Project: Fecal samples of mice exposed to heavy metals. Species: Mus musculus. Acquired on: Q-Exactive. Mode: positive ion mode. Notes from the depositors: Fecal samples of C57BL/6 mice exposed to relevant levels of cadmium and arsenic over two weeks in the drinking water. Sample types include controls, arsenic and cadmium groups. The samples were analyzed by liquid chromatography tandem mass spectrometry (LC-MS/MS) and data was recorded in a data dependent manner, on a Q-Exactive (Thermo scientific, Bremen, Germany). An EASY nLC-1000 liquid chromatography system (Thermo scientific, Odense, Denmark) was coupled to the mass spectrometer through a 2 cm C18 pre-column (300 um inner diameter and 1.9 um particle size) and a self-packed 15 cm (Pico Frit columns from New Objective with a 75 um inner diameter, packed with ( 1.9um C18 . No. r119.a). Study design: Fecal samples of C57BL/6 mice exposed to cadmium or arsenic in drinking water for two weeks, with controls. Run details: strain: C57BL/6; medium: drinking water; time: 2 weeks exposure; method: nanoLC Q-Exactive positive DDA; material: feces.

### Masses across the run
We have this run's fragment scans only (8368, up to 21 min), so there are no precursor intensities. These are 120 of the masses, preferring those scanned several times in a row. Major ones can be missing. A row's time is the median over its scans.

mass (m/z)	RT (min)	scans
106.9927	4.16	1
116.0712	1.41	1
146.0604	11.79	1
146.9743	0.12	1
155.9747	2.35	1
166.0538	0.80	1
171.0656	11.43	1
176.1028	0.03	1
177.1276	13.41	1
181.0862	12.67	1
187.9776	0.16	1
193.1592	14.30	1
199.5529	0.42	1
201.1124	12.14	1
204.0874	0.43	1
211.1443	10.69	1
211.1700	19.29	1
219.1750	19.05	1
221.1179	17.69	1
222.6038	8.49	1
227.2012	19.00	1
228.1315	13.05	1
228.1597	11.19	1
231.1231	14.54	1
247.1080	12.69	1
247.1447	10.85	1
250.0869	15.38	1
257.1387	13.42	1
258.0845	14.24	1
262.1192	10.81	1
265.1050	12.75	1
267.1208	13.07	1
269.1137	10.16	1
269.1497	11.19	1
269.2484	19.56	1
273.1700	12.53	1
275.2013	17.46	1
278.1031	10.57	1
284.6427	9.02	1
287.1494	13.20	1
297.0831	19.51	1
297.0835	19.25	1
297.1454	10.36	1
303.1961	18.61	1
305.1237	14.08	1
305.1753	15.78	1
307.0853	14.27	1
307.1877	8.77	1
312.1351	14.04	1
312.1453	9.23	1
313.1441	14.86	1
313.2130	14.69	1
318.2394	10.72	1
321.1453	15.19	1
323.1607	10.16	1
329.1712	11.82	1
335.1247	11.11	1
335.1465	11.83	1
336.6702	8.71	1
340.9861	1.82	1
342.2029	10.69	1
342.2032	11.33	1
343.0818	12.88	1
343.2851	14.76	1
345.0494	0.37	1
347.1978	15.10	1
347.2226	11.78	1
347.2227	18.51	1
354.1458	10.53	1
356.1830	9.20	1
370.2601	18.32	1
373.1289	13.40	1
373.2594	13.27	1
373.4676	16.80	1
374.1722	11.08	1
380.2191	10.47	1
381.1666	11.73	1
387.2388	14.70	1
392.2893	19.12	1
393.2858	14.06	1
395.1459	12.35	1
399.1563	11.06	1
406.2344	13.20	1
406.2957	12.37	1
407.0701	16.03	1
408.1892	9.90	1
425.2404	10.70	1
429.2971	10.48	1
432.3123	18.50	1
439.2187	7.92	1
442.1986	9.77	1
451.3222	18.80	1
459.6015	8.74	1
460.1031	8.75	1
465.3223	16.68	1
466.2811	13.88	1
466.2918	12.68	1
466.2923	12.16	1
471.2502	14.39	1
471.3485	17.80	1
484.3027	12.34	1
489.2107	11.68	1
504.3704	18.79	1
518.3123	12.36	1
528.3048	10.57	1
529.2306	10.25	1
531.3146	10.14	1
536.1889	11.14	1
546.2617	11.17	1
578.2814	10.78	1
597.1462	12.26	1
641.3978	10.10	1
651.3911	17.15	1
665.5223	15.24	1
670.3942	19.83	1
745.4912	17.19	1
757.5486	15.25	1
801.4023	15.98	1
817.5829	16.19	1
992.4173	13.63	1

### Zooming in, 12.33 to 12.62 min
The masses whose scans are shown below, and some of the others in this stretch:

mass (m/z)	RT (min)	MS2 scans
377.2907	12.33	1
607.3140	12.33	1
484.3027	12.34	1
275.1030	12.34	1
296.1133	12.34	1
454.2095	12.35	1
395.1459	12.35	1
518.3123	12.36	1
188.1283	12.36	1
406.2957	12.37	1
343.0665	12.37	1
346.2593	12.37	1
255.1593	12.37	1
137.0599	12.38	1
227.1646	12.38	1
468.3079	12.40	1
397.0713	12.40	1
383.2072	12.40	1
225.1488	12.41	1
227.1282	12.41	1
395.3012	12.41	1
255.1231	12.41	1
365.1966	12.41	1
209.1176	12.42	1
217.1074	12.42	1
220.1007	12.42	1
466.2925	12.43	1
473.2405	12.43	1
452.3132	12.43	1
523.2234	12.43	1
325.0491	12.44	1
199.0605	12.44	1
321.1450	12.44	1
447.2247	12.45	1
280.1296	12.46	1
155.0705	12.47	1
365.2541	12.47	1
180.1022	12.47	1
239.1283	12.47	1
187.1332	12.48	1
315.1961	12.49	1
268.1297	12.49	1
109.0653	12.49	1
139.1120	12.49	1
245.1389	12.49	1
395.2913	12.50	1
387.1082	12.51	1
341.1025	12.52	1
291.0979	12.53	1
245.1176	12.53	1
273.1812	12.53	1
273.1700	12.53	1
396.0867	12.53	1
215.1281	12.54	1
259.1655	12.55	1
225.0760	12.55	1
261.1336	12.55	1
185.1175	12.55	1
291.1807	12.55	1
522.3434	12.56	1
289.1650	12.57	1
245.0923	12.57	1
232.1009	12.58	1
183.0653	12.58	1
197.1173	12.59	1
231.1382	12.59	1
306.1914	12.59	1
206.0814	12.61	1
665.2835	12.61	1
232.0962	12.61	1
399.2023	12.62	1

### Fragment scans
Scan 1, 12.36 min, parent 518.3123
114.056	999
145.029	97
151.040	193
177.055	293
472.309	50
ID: Tentative composition C29H44NO7+. This ion alone may not settle the call. Confidence 0.52.
Assigned peaks: 472.309 C28H42NO5+ (loss of CH2O2); 177.055 C10H9O3+; 151.040 C8H7O3+; 145.029 C9H5O2+; 114.056 C5H8NO2+

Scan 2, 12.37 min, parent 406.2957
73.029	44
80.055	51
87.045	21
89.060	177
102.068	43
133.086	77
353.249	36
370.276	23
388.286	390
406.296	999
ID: Tentative composition C24H40NO4+. This ion alone may not settle the call. Confidence 0.83.
Assigned peaks: 406.296 C24H40NO4+ (precursor); 388.286 C24H38NO3+ (loss of H2O); 370.276 C24H36NO2+ (loss of 2 H2O); 353.249 C24H33O2+ (loss of 2 H2O + NH3); 87.045 C4H7O2+; 73.029 C3H5O2+

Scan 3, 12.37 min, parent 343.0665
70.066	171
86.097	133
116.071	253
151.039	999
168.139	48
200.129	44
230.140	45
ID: Small ions: 116.071 C5H10NO2+, 86.097 C5H12N+, 70.066 C4H8N+. Commonly read as 70.066 (proline immonium), though other structures fit. Tentative formulas, best first: C14H20BrN2O3+, score 0.11.

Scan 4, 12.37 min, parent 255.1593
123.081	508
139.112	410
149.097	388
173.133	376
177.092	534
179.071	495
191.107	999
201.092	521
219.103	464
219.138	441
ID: C14H23O4+; most likely C14H22O4 as [M+H]+. No structure assigned. A better scan would help confirm this. Confidence 0.86.
Assigned peaks: 219.138 C14H19O2+ (loss of 2 H2O); 191.107 C12H15O2+; 177.092 C11H13O2+; 173.133 C13H17+; 149.097 C10H13O+ (loss of C4H10O3); 139.112 C9H15O+ (loss of C5H8O3); 123.081 C8H11O+ (loss of C6H12O3)

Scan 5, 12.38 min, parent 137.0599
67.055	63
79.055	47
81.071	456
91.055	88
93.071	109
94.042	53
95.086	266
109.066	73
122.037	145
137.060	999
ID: C8H9O2+; most likely C8H8O2 as [M+H]+. No structure assigned. Confidence 0.81.
Assigned peaks: 137.060 C8H9O2+ (precursor); 122.037 C7H6O2+•; 109.066 C7H9O+ (loss of CO); 94.042 C6H6O+•; 93.071 C7H9+ (loss of CO2); 91.055 C7H7+ (loss of CH2O2); 81.071 C6H9+ (loss of C2O2); 79.055 C6H7+ (loss of C2H2O2); 67.055 C5H7+ (loss of C3H2O2)
Chance of each structure for C8H8O2 [M+H]+: 9% Phenylacetic acid, O=C(O)Cc1ccccc1; 4% 4-Hydroxyphenylacetaldehyde, O=CCc1ccc(O)cc1; 87% something else

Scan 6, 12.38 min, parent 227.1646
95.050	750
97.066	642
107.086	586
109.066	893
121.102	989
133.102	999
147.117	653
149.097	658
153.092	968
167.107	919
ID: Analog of Walleminone (C=C1CC(O)C(O)C(C)C(=O)CC2C1CC2(C)C); mass difference -26.0157, -C2H2. That gives C13H22O3 ([M+H]+). The link is tentative.
Assigned peaks: 167.107 C10H15O2+ (loss of C3H8O); 153.092 C9H13O2+ (loss of C4H10O); 149.097 C10H13O+; 147.117 C11H15+; 133.102 C10H13+; 121.102 C9H13+ (loss of C4H10O3); 109.066 C7H9O+ (loss of C6H14O2); 107.086 C8H11+ (loss of C5H12O3); 97.066 C6H9O+ (loss of C7H14O2); 95.050 C6H7O+ (loss of C7H16O2)

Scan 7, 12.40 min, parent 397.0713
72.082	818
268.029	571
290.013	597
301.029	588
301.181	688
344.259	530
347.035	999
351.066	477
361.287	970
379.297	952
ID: Precursor loses CH2O2 to 351.066, C5H7NO3 to 268.029. Small ions: 72.082 C4H10N+.

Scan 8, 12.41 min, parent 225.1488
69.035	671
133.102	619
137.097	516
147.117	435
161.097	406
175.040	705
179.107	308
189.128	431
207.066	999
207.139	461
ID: C13H21O3+; most likely C13H20O3 as [M+H]+. No structure assigned. Confidence 0.96.
Assigned peaks: 207.139 C13H19O2+ (loss of H2O); 189.128 C13H17O+ (loss of 2 H2O); 179.107 C11H15O2+ (loss of C2H6O); 161.097 C11H13O+; 147.117 C11H15+ (loss of C2H6O3); 137.097 C9H13O+ (loss of C4H8O2); 133.102 C10H13+ (loss of C3H8O3); 69.035 C4H5O+ (loss of C9H16O2)

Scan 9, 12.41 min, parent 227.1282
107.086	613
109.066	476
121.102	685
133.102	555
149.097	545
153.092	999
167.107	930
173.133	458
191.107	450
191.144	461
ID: C12H19O4+; most likely C12H18O4 as [M+H]+. No structure assigned. A better scan would help confirm this. Confidence 0.76.
Assigned peaks: 191.107 C12H15O2+ (loss of 2 H2O); 167.107 C10H15O2+ (loss of C2H4O2); 153.092 C9H13O2+ (loss of C3H6O2); 149.097 C10H13O+ (loss of C2H6O3); 133.102 C10H13+ (loss of C2H6O4); 121.102 C9H13+ (loss of C3H6O4); 109.066 C7H9O+ (loss of C5H10O3); 107.086 C8H11+ (loss of C4H8O4)

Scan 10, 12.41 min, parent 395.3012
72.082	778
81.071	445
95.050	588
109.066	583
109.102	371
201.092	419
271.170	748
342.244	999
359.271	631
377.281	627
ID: Small ions: 109.102 C8H13+, 109.066 C7H9O+, 95.050 C6H7O+, 81.071 C6H9+, 72.082 C4H10N+.

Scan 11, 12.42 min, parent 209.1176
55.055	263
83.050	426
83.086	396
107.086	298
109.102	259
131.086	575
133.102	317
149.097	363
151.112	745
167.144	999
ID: The ion is C12H17O3+. Confidence 0.96.
Assigned peaks: 151.112 C10H15O+ (loss of C2H2O2); 149.097 C10H13O+ (loss of C2H4O2); 133.102 C10H13+ (loss of C2H4O3); 131.086 C10H11+ (loss of C2H6O3); 109.102 C8H13+ (loss of C4H4O3); 107.086 C8H11+ (loss of C4H6O3); 83.086 C6H11+ (loss of C6H6O3); 83.050 C5H7O+ (loss of C7H10O2); 55.055 C4H7+ (loss of C8H10O3)

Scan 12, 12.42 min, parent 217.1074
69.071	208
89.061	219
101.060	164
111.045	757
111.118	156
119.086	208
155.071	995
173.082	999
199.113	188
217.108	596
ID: C10H17O5+; most likely C10H16O5 as [M+H]+. No structure assigned. Confidence 0.76.
Assigned peaks: 217.108 C10H17O5+ (precursor); 173.082 C8H13O4+ (loss of C2H4O); 155.071 C8H11O3+ (loss of C2H6O2); 119.086 C9H11+; 111.118 C8H15+ (loss of C2H2O5); 111.045 C6H7O2+ (loss of C4H10O3); 101.060 C5H9O2+ (loss of C5H8O3); 89.061 C4H9O2+ (loss of C6H8O3); 69.071 C5H9+ (loss of C5H8O5)
Chance of each structure: 29% Lactone G (AA-DEG), O=C1CCCCC(=O)OCCOCCO1 as [M+H]+; 5% bis(2-hydroxyethyl) hexanedioate, O=C(CCCCC(=O)OCCO)OCCO as [M+H-H2O]+; 66% something else

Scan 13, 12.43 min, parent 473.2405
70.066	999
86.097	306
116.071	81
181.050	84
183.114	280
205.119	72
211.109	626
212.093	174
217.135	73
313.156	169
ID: C24H33N4O6+; most likely C24H32N4O6 as [M+H]+. No structure assigned. Confidence 0.91.
Assigned peaks: 313.156 C18H21N2O3+ (loss of C6H12N2O3); 217.135 C13H17N2O+; 212.093 C10H14NO4+; 211.109 C10H15N2O3+; 205.119 C8H17N2O4+; 183.114 C9H15N2O2+; 181.050 C9H9O4+; 116.071 C5H10NO2+; 86.097 C5H12N+; 70.066 C4H8N+

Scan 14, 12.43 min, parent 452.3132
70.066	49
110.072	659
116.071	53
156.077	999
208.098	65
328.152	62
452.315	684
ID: C24H42N3O5+; most likely C24H41N3O5 as [M+H]+. No structure assigned. Confidence 0.87. Likely class: Carboxylic acids and derivatives. A better scan would help confirm this.
Assigned peaks: 452.315 C24H42N3O5+ (precursor); 208.098 C11H14NO3+; 156.077 C6H10N3O2+; 116.071 C5H10NO2+; 110.072 C5H8N3+; 70.066 C4H8N+
Chance of each structure for C24H41N3O5 [M+H]+: 10% O=C(O)CCCCCCCCCCCCCCCCC(=O)NC(Cc1cnc[nH]1)C(=O)O (in silico); 3% O=C(CCCCCCCC1OC1CCCCCCCCO)NC(Cc1cnc[nH]1)C(=O)O (in silico); 87% something else

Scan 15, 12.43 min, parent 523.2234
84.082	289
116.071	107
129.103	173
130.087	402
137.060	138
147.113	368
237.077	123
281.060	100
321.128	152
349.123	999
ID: Tentative composition C24H35N4O7S+. Confidence 0.61.
Assigned peaks: 349.123 C17H21N2O4S+ (loss of C7H14N2O3); 321.128 C16H21N2O3S+; 237.077 C12H13O5+; 147.113 C6H15N2O2+; 137.060 C8H9O2+; 130.087 C6H12NO2+; 129.103 C6H13N2O+; 116.071 C5H10NO2+; 84.082 C5H10N+

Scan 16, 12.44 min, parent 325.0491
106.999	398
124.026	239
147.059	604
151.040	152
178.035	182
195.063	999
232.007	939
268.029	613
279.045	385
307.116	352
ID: Precursor loses CH2O2 to 279.045. Tentative formulas, best first: C13H13N2O6S+, score 0.53. The first would be C13H12N2O6S as [M+H]+. Assuming C13H13N2O6S+: assigned ions: 279.045 C12H11N2O4S+, 268.029 C11H10NO5S+, 232.007 C11H6NO3S+, 178.035 C5H8NO6+, 151.040 C8H7O3+, 124.026 C2H6NO5+, 106.999 C2H3O5+.

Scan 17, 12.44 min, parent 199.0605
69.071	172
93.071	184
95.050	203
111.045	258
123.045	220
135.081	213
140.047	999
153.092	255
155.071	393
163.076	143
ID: [M+H]+ of C9H10O5; best candidate, uncertain: Syringic acid, COc1cc(C(=O)O)cc(OC)c1O. Confidence 0.58.
Assigned peaks: 155.071 C8H11O3+ (loss of CO2); 140.047 C7H8O3+•; 123.045 C7H7O2+ (loss of C2H4O3); 111.045 C6H7O2+ (loss of C3H4O3); 95.050 C6H7O+ (loss of C3H4O4); 93.071 C7H9+ (loss of C2H2O5); 69.071 C5H9+ (loss of C4H2O5)
Chance of each structure for C9H10O5 [M+H]+: 58% Syringic acid, COc1cc(C(=O)O)cc(OC)c1O; 10% 3-Hydroxy-4,5-dimethoxybenzoic acid, COc1cc(C(=O)O)cc(O)c1OC; 32% something else

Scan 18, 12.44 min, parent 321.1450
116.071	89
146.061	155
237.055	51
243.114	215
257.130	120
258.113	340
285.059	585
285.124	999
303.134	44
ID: C16H21N2O5+; most likely C16H20N2O5 as [M+H]+. No structure assigned. Confidence 0.84.
Assigned peaks: 285.124 C16H17N2O3+ (loss of 2 H2O); 258.113 C15H16NO3+ (loss of CH5NO2); 257.130 C15H17N2O2+ (loss of CH2O2 + H2O); 243.114 C14H15N2O2+ (loss of C2H6O3); 146.061 C9H8NO+ (loss of C7H13NO4); 116.071 C5H10NO2+

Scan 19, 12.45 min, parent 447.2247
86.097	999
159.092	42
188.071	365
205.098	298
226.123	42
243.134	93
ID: C22H30N4O6, [M+H]+: Neogen or an isomer (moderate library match). CCC(C)C(N)C(=O)NC(CCC(=O)O)C(=O)NC(Cc1c[nH]c2ccccc12)C(=O)O.
Assigned peaks: 243.134 C11H19N2O4+; 205.098 C11H13N2O2+; 188.071 C11H10NO2+; 159.092 C10H11N2+; 86.097 C5H12N+

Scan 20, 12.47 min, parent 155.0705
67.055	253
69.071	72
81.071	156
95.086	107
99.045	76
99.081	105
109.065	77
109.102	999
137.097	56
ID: C8H11O3+; most likely C8H10O3 as [M+H]+. No structure assigned. Some main peaks are unassigned, so the spectrum may be mixed.

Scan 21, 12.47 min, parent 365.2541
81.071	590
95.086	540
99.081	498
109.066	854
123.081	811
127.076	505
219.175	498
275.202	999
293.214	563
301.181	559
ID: C18H37O7+; most likely C18H36O7 as [M+H]+. No structure assigned. Confidence 0.72.
Assigned peaks: 293.214 C18H29O3+; 275.202 C18H27O2+; 219.175 C15H23O+; 127.076 C7H11O2+; 123.081 C8H11O+; 109.066 C7H9O+; 99.081 C6H11O+; 95.086 C7H11+; 81.071 C6H9+

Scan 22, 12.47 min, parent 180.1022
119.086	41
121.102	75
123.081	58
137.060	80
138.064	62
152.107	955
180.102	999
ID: C10H14NO2+; most likely C10H13NO2 as [M+H]+. No structure assigned. Confidence 0.88.
Assigned peaks: 180.102 C10H14NO2+ (precursor); 152.107 C9H14NO+ (loss of CO); 137.060 C8H9O2+ (loss of C2H5N); 123.081 C8H11O+ (loss of C2H3NO); 121.102 C9H13+ (loss of CHNO2); 119.086 C9H11+ (loss of CH3NO2)
Chance of each structure for C10H13NO2 [M+H]+: 23% fusaric acid, CCCCc1ccc(C(=O)O)nc1; 77% something else

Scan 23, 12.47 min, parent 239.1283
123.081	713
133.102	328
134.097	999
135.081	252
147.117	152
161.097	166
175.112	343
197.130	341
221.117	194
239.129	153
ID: The ion is C13H19O4+. Confidence 0.97.
Assigned peaks: 239.129 C13H19O4+ (precursor); 175.112 C12H15O+ (loss of CH2O2 + H2O); 161.097 C11H13O+ (loss of C2H6O3); 147.117 C11H15+ (loss of C2H4O4); 135.081 C9H11O+ (loss of C4H8O3); 133.102 C10H13+ (loss of C3H6O4); 123.081 C8H11O+ (loss of C5H8O3)

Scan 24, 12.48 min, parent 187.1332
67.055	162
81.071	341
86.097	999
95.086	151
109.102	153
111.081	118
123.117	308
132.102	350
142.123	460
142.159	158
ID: Precursor loses CH2O2 + H2O to 123.117. Small ions: 123.117 C9H15+, 111.081 C7H11O+, 109.102 C8H13+, 95.086 C7H11+, 81.071 C6H9+, 67.055 C5H7+.

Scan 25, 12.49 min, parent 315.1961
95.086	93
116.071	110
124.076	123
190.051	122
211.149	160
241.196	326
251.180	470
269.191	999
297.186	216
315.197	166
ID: The ion is C20H27O3+. Confidence 1.00. Likely class: Prenol lipids.
Assigned peaks: 315.197 C20H27O3+ (precursor); 297.186 C20H25O2+ (loss of H2O); 269.191 C19H25O+ (loss of CH2O2); 251.180 C19H23+ (loss of CH2O2 + H2O); 241.196 C18H25+ (loss of C2H2O3); 211.149 C16H19+ (loss of C4H8O3); 95.086 C7H11+

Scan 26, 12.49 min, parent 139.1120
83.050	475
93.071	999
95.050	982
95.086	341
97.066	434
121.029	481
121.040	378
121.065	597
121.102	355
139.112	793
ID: C9H15O+; most likely C9H14O as [M+H]+. No structure assigned. Confidence 0.83.
Assigned peaks: 139.112 C9H15O+ (precursor); 121.102 C9H13+ (loss of H2O); 97.066 C6H9O+ (loss of C3H6); 95.086 C7H11+ (loss of C2H4O); 95.050 C6H7O+ (loss of C3H8); 93.071 C7H9+ (loss of C2H6O); 83.050 C5H7O+ (loss of C4H8)

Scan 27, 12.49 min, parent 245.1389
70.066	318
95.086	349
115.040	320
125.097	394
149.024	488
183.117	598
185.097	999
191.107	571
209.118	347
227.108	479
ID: Precursor loses 2 H2O to 209.118, 3 H2O to 191.107. Small ions: 115.040 C5H7O3+, 95.086 C7H11+, 70.066 C4H8N+. Commonly read as 70.066 (proline immonium), though other structures fit.

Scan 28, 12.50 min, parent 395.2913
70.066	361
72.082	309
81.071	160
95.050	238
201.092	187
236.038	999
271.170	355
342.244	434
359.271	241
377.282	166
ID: C22H39N2O4+; most likely C22H38N2O4 as [M+H]+. No structure assigned. A better scan would help confirm this. Confidence 0.78.
Assigned peaks: 377.282 C22H37N2O3+ (loss of H2O); 359.271 C22H35N2O2+ (loss of 2 H2O); 342.244 C22H32NO2+ (loss of 2 H2O + NH3); 201.092 C13H13O2+; 95.050 C6H7O+; 81.071 C6H9+; 72.082 C4H10N+; 70.066 C4H8N+

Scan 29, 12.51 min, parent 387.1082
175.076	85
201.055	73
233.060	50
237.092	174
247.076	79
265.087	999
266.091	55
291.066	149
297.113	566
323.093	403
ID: C20H19O8+; most likely C20H18O8 as [M+H]+. No structure assigned. Confidence 0.96.
Assigned peaks: 323.093 C19H15O5+ (loss of CH2O2 + H2O); 297.113 C18H17O4+ (loss of C2H2O4); 291.066 C18H11O4+; 265.087 C17H13O3+ (loss of C3H6O5); 247.076 C17H11O2+ (loss of C3H8O6); 237.092 C16H13O2+ (loss of C4H6O6); 233.060 C16H9O2+ (loss of C4H10O6); 201.055 C12H9O3+ (loss of C8H10O5); 175.076 C11H11O2+
Chance of each structure for C20H18O8 [M+H]+: 8% COc1cc(C=C2C(=O)OC(c3ccc(O)c(OC)c3)C2C(=O)O)ccc1O; 6% COc1cc(C=C(C(=O)O)C(=Cc2ccc(O)c(OC)c2)C(=O)O)ccc1O; 5% DCA-CC, COc1cc(C2Oc3c(OC)cc(C=CC(=O)O)cc3C2C(=O)O)ccc1O; 3% COc1cc(C=C(C(=O)O)c2c(C=CC(=O)O)ccc(OC)c2O)ccc1O; 78% something else

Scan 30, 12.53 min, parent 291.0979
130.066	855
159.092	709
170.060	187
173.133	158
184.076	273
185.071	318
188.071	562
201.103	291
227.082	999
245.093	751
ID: [M+H]+ of C14H14N2O5; best candidate, uncertain: Malonyltryptophan, O=C(O)CC(=O)NC(Cc1c[nH]c2ccccc12)C(=O)O. Confidence 0.66. Likely class: Carboxylic acids and derivatives.
Assigned peaks: 245.093 C13H13N2O3+ (loss of CH2O2); 227.082 C13H11N2O2+ (loss of CH2O2 + H2O); 201.103 C12H13N2O+ (loss of C2H2O4); 188.071 C11H10NO2+ (loss of C3H5NO3); 185.071 C11H9N2O+ (loss of C3H6O4); 184.076 C12H10NO+ (loss of C2H5NO4); 170.060 C11H8NO+ (loss of C3H7NO4); 159.092 C10H11N2+ (loss of C4H4O5); 130.066 C9H8N+ (loss of C5H7NO5)
Chance of each structure for C14H14N2O5 [M+H]+: 66% Malonyltryptophan, O=C(O)CC(=O)NC(Cc1c[nH]c2ccccc12)C(=O)O; 34% something else

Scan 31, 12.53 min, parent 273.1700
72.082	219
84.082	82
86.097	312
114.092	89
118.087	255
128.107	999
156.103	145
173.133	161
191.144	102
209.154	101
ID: Precursor loses CH2O2 + H2O to 209.154. Small ions: 114.092 C6H12NO+, 86.097 C5H12N+, 84.082 C5H10N+, 72.082 C4H10N+. Commonly read as 86.097 (leucine or isoleucine immonium), though other structures fit.

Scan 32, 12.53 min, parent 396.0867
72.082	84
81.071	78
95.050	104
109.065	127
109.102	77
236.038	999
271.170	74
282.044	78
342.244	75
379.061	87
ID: Tentative formulas, best first: C16H18N3O7S+, score 0.87. The first would be C16H17N3O7S as [M+H]+. Assuming C16H18N3O7S+: fragments: 379.061 C16H15N2O7S+, 282.044 C12H12NO5S+, 236.038 C11H10NO3S+, 109.102 C8H13+, 109.065 C7H9O+, 95.050 C6H7O+, 81.071 C6H9+, 72.082 C4H10N+.

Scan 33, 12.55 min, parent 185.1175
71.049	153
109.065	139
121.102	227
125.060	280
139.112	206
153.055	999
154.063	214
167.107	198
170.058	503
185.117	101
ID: The ion is C10H17O3+.

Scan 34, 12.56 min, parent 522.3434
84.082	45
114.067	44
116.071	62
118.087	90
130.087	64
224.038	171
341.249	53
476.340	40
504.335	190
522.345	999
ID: Tentative composition C29H48NO7+. This ion alone may not settle the call. Confidence 0.68.
Assigned peaks: 522.345 C29H48NO7+ (precursor); 504.335 C29H46NO6+ (loss of H2O); 476.340 C28H46NO5+ (loss of CH2O2); 341.249 C23H33O2+ (loss of C6H15NO5)

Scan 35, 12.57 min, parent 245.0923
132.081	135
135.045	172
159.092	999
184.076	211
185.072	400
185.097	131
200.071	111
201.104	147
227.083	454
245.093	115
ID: The ion is C13H13N2O3+. Confidence 1.00.
Assigned peaks: 245.093 C13H13N2O3+ (precursor); 227.083 C13H11N2O2+ (loss of H2O); 201.104 C12H13N2O+ (loss of CO2); 200.071 C12H10NO2+ (loss of CH3NO); 185.072 C11H9N2O+ (loss of C2H4O2); 184.076 C12H10NO+ (loss of CH3NO2); 159.092 C10H11N2+ (loss of C3H2O3); 135.045 C8H7O2+ (loss of C5H6N2O); 132.081 C9H10N+ (loss of C4H3NO3)

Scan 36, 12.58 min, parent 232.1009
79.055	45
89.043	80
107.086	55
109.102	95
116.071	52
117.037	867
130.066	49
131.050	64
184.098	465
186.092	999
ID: Tentative composition C10H18NO3S+. The call may need more than this one scan. Confidence 0.84.
Assigned peaks: 184.098 C9H14NO3+ (loss of CH4S); 131.050 C9H7O+; 130.066 C9H8N+; 117.037 C5H9OS+ (loss of C5H9NO2); 116.071 C5H10NO2+ (loss of C5H8OS); 109.102 C8H13+ (loss of C2H5NO3S); 107.086 C8H11+ (loss of C2H7NO3S); 89.043 C4H9S+ (loss of C6H9NO3); 79.055 C6H7+ (loss of C4H11NO3S)

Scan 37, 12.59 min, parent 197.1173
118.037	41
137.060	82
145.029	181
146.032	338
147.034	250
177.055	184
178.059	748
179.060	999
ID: The ion is C11H17O3+. A better scan would help confirm this. Some main peaks are unassigned, so the spectrum may be mixed.

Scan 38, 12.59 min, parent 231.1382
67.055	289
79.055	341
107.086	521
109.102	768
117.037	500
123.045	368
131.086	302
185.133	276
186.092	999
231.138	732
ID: The ion is C15H19O2+. A better scan would help confirm this. Confidence 0.96.
Assigned peaks: 231.138 C15H19O2+ (precursor); 185.133 C14H17+ (loss of CH2O2); 131.086 C10H11+ (loss of C5H8O2); 123.045 C7H7O2+ (loss of C8H12); 109.102 C8H13+ (loss of C7H6O2); 107.086 C8H11+ (loss of C7H8O2); 79.055 C6H7+ (loss of C9H12O2); 67.055 C5H7+ (loss of C10H12O2)
Chance of each structure: 9% Atractylenolide III, C=C1CCCC2(C)CC3(O)OC(=O)C(C)=C3CC12 as [M+H-H2O]+; 9% CC1=C2CC3C(C)(O)C4CC4C3(C)CC2OC1=O as [M+H-H2O]+; 4% C=C1C2CC2C2(C)CC3OC(=O)C(C)=C3CC12 as [M+H]+; 78% something else

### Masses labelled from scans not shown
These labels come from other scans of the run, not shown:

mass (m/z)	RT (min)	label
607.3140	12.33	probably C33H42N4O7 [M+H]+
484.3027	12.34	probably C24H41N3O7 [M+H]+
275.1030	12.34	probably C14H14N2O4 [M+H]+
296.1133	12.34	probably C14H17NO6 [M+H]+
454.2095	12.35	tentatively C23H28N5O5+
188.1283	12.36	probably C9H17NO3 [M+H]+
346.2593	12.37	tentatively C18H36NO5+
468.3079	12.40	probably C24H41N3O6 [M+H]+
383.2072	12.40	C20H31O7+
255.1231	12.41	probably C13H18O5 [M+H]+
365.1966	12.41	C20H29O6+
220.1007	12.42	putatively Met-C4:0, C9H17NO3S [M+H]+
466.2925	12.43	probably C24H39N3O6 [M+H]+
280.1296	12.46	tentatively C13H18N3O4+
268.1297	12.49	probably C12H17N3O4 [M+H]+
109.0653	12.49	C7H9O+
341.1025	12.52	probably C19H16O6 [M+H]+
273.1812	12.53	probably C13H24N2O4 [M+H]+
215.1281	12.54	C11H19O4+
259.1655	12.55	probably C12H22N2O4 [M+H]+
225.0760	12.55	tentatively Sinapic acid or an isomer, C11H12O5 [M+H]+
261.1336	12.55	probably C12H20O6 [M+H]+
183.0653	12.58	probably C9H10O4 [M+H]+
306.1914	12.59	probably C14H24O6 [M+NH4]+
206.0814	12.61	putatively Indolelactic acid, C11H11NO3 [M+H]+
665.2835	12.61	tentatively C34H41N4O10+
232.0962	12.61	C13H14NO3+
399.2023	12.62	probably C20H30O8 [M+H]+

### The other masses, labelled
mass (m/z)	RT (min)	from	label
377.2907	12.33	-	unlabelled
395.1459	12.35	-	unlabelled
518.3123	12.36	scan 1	tentatively C29H44NO7+
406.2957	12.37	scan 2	tentatively C24H40NO4+
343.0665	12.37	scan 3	unlabelled
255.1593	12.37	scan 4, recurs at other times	probably C14H22O4 [M+H]+ (perhaps background, or a peak's tail)
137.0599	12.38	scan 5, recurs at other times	probably C8H8O2 [M+H]+ (perhaps background, or a peak's tail)
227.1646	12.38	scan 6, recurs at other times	probably C13H22O3 [M+H]+ (perhaps background, or a peak's tail)
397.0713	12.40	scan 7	unlabelled
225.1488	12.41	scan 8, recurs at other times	probably C13H20O3 [M+H]+ (perhaps background, or a peak's tail)
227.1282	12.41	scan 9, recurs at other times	probably C12H18O4 [M+H]+ (perhaps background, or a peak's tail)
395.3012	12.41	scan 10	unlabelled
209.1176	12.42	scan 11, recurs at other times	C12H17O3+ (perhaps background, or a peak's tail)
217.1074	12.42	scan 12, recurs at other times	probably C10H16O5 [M+H]+ (perhaps background, or a peak's tail)
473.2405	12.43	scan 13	probably C24H32N4O6 [M+H]+
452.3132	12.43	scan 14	probably C24H41N3O5 [M+H]+
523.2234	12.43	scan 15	tentatively C24H35N4O7S+
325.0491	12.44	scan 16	unlabelled
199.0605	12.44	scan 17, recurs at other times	tentatively Syringic acid, C9H10O5 [M+H]+ (perhaps background, or a peak's tail)
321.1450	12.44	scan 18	probably C16H20N2O5 [M+H]+
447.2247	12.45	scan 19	tentatively Neogen or an isomer, C22H30N4O6 [M+H]+
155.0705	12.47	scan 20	probably C8H10O3 [M+H]+ (the spectrum may be mixed)
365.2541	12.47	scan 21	probably C18H36O7 [M+H]+
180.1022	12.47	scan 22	probably C10H13NO2 [M+H]+
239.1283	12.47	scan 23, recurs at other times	C13H19O4+ (perhaps background, or a peak's tail)
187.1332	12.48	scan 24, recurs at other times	unlabelled (perhaps background, or a peak's tail)
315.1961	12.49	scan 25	C20H27O3+
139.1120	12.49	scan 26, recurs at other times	probably C9H14O [M+H]+ (perhaps background, or a peak's tail)
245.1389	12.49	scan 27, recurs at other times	unlabelled (perhaps background, or a peak's tail)
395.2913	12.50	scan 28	probably C22H38N2O4 [M+H]+
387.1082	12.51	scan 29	probably C20H18O8 [M+H]+
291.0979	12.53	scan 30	tentatively Malonyltryptophan, C14H14N2O5 [M+H]+
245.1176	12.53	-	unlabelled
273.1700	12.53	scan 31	unlabelled
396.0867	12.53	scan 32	unlabelled
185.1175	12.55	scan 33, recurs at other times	probably C10H17O3+ (perhaps background, or a peak's tail)
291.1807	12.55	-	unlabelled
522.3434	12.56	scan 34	tentatively C29H48NO7+
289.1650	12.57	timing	probably [M+H]+ of the molecule that gives 306.1914 (C14H24O6)
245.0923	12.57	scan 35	C13H13N2O3+
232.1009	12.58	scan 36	tentatively C10H18NO3S+
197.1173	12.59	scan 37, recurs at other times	probably C11H17O3+ (the spectrum may be mixed) (perhaps background, or a peak's tail)
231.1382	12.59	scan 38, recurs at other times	probably C15H19O2+ (perhaps background, or a peak's tail)

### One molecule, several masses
- At 12.59 min, 2 masses probably come from one molecule, C14H24O6: 306.1914 [M+NH4]+ and 289.1650 [M+H]+.